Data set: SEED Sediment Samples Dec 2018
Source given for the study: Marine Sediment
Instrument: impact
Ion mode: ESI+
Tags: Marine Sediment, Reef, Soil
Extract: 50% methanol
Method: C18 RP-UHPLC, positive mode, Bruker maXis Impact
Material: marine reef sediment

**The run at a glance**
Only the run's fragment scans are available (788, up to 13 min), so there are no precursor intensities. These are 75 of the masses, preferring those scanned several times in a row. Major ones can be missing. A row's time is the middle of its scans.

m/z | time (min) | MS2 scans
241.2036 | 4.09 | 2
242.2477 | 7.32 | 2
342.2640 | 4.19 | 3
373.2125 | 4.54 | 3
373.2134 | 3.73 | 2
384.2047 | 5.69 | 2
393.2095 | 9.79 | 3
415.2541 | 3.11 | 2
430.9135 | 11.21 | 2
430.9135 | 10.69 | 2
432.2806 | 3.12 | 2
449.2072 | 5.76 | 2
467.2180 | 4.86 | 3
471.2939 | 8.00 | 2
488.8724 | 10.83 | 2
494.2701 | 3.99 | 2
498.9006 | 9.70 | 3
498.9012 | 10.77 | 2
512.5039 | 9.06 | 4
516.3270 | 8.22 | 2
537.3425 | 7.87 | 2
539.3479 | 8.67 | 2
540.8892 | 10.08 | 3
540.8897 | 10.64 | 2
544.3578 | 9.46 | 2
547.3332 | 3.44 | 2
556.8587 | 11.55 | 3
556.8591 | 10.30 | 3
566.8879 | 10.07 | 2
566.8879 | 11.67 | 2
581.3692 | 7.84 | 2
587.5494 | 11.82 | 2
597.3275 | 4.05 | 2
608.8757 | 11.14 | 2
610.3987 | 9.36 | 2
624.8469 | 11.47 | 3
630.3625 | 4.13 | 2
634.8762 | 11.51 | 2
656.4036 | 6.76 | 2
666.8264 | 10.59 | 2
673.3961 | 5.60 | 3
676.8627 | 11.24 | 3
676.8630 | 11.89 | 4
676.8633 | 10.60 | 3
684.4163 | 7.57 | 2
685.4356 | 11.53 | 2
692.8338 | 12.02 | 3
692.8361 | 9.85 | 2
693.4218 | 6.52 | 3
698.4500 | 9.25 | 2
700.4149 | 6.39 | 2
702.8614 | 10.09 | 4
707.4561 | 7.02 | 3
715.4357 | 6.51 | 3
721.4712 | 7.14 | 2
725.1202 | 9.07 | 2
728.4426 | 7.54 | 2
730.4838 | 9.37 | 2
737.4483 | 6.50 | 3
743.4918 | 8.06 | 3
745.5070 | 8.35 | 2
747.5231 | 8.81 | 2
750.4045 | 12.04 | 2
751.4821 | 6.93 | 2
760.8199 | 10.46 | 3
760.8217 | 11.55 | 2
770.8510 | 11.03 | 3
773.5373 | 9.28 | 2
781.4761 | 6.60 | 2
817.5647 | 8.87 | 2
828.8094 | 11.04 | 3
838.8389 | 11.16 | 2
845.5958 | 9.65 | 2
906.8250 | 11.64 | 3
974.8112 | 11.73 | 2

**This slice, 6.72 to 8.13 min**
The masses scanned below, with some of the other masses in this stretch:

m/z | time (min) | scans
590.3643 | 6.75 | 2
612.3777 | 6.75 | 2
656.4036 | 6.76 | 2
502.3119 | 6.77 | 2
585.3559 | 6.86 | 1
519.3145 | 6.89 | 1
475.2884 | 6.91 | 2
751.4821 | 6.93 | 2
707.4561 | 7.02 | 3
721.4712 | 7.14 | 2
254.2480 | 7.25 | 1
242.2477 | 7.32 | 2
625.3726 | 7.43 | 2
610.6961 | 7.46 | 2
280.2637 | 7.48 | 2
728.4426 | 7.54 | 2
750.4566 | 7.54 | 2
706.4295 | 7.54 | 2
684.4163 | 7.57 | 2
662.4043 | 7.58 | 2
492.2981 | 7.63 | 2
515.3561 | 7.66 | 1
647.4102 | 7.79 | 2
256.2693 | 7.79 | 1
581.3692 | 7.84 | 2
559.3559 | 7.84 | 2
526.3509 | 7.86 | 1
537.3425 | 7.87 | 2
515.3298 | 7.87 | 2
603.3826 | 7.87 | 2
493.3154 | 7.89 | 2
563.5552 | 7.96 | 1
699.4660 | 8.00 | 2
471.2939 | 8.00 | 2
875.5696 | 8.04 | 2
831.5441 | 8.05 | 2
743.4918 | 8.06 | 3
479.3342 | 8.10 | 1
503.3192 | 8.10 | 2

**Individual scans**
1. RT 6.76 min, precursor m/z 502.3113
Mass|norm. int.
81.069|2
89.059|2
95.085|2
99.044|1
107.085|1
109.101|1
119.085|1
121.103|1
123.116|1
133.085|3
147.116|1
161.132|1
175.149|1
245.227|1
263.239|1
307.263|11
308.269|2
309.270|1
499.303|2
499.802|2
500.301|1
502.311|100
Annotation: Small ions: 161.132 C12H17+, 123.116 C9H15+, 109.101 C8H13+, 107.085 C8H11+, 99.044 C5H7O2+, 95.085 C7H11+, 89.059 C4H9O2+. Possible markers: 89.059 (polyethylene glycol unit).

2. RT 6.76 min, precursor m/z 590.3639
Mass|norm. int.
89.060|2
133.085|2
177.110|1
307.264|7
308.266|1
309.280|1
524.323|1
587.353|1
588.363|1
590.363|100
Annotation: Small ions: 133.085 C6H13O3+, 89.060 C4H9O2+. Possible markers: 133.085 (polyethylene glycol unit), 89.060 (polyethylene glycol unit).

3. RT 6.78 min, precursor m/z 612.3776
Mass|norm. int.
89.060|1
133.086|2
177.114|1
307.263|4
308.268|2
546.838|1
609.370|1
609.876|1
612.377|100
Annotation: Small ions: 133.086 C6H13O3+, 89.060 C4H9O2+. Possible markers: 133.086 (polyethylene glycol unit), 89.060 (polyethylene glycol unit).

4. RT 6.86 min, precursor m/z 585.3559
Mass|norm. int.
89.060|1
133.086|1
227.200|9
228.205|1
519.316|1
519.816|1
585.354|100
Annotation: Small ions: 133.086 C6H13O3+, 89.060 C4H9O2+.

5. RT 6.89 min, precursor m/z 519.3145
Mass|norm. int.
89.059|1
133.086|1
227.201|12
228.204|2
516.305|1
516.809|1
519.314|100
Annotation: Small ions: 89.059 C4H9O2+. Tentative formulas, best first: C30H47O5S+, score 0.45.

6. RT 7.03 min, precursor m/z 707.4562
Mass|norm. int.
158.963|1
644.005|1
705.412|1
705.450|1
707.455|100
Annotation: Ion formula probably C34H68NaO13+. This scan alone may not settle the call.

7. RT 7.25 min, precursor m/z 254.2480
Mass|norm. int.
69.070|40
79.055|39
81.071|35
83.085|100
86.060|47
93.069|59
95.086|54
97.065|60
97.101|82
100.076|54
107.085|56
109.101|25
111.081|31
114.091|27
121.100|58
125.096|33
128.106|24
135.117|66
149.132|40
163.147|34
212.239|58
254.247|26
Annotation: Ion C16H32NO+, likely [M+H]+ of C16H31NO; structure open. Class: Fatty Acyls.
Fragment ions: 254.247: precursor; 135.117: C10H15+; 128.106: C7H14NO+; 125.096: C8H13O+; 121.100: C9H13+; 114.091: C6H12NO+; 111.081: C7H11O+; 109.101: C8H13+; 107.085: C8H11+; 100.076: C5H10NO+; 97.101: C7H13+; 97.065: C6H9O+; 95.086: C7H11+; 93.069: C7H9+; 86.060: C4H8NO+; 83.085: C6H11+; 81.071: C6H9+; 79.055: C6H7+; 69.070: C5H9+

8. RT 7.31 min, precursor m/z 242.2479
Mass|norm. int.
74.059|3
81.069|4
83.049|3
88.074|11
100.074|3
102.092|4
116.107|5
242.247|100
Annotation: Ion C15H32NO+, likely [M+H]+ of C15H31NO; structure open.

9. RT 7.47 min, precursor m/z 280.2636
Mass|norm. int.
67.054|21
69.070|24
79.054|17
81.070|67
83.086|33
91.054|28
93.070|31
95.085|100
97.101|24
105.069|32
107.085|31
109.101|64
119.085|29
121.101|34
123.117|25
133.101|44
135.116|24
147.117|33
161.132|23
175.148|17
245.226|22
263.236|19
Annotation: Ion formula C18H34NO+; adduct and structure open. Class: Fatty Acyls.
Fragment ions: 263.236: C18H31O+ (NH3 lost); 245.226: C18H29+ (H2O + NH3 lost); 147.117: C11H15+; 135.116: C10H15+; 133.101: C10H13+; 123.117: C9H15+; 121.101: C9H13+; 119.085: C9H11+; 109.101: C8H13+; 107.085: C8H11+; 105.069: C8H9+; 97.101: C7H13+; 95.085: C7H11+; 93.070: C7H9+; 91.054: C7H7+; 83.086: C6H11+; 81.070: C6H9+; 79.054: C6H7+; 69.070: C5H9+; 67.054: C5H7+

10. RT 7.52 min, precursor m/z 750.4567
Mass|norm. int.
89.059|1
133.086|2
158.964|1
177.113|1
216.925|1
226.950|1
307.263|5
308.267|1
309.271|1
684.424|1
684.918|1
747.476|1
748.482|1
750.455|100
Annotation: Small ions: 133.086 C6H13O3+, 89.059 C4H9O2+. Possible markers: 133.086 (polyethylene glycol unit), 89.059 (polyethylene glycol unit).

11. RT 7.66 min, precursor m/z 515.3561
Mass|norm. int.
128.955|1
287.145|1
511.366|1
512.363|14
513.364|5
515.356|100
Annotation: Ion formula probably C26H52NaO8+.

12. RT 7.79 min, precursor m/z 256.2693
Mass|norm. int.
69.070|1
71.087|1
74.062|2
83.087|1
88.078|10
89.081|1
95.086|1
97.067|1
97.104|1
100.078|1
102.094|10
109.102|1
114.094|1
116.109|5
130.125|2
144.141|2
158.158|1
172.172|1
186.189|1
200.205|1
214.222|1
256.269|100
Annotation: No annotation.

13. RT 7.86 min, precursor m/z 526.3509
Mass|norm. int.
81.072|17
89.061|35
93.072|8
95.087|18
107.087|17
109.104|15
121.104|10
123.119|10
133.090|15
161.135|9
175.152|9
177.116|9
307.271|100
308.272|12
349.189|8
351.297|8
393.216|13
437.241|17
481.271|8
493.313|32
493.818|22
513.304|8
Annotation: Ion formula probably C25H53NO8P+.

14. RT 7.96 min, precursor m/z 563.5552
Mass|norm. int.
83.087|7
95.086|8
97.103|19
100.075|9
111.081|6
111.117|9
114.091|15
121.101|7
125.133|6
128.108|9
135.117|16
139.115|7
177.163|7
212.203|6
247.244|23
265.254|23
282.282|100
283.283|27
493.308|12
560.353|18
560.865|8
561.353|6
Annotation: The ion at 282.282 would be the monomer if this is a proton-bound dimer. Small ions: 135.117 C10H15+, 121.101 C9H13+, 114.091 C6H12NO+, 111.117 C8H15+, 111.081 C7H11O+, 95.086 C7H11+.

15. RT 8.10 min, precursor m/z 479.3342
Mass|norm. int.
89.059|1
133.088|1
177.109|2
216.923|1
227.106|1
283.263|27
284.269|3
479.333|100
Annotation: No annotation.

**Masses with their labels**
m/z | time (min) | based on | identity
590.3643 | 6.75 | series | likely an ethoxylated polymer, in a series with steps of C2H4O
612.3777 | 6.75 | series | likely an ethoxylated polymer, in a series with steps of C2H4O
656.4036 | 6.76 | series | likely an ethoxylated polymer, in a series with steps of C2H4O
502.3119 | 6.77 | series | likely an ethoxylated polymer, in a series with steps of C2H4O
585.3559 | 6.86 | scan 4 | unassigned
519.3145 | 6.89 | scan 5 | unassigned
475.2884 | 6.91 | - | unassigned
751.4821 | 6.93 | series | likely an ethoxylated polymer, in a series with steps of C2H4O
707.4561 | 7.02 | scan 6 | tentatively C34H68NaO13+, in a PEG-type series, so probably a contaminant
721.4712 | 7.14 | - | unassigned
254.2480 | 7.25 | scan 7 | probably C16H31NO [M+H]+
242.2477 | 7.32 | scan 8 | probably C15H31NO [M+H]+
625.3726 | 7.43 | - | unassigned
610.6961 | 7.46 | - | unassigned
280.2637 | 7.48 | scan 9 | C18H34NO+
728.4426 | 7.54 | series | likely an ethoxylated polymer, in a series with steps of C2H4O
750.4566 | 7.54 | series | likely an ethoxylated polymer, in a series with steps of C2H4O
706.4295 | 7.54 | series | likely an ethoxylated polymer, in a series with steps of C2H4O
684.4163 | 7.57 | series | likely an ethoxylated polymer, in a series with steps of C2H4O
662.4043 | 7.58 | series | likely an ethoxylated polymer, in a series with steps of C2H4O
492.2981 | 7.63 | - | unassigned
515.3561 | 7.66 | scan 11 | tentatively C26H52NaO8+
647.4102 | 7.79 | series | likely an ethoxylated polymer, in a series with steps of C2H4O
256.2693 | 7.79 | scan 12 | unassigned
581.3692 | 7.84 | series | likely an ethoxylated polymer, in a series with steps of C2H4O
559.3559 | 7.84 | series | likely an ethoxylated polymer, in a series with steps of C2H4O
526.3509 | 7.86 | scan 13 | tentatively C25H53NO8P+
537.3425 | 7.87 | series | likely an ethoxylated polymer, in a series with steps of C2H4O
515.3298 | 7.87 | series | likely an ethoxylated polymer, in a series with steps of C2H4O
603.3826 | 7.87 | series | likely an ethoxylated polymer, in a series with steps of C2H4O
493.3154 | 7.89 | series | likely an ethoxylated polymer, in a series with steps of C2H4O
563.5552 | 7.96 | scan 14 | unassigned
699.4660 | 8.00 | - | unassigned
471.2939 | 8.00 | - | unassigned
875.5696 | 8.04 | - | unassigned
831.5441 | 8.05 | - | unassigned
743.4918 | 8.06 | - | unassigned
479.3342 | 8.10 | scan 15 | unassigned
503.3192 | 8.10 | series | likely an ethoxylated polymer, in a series with steps of C2H4O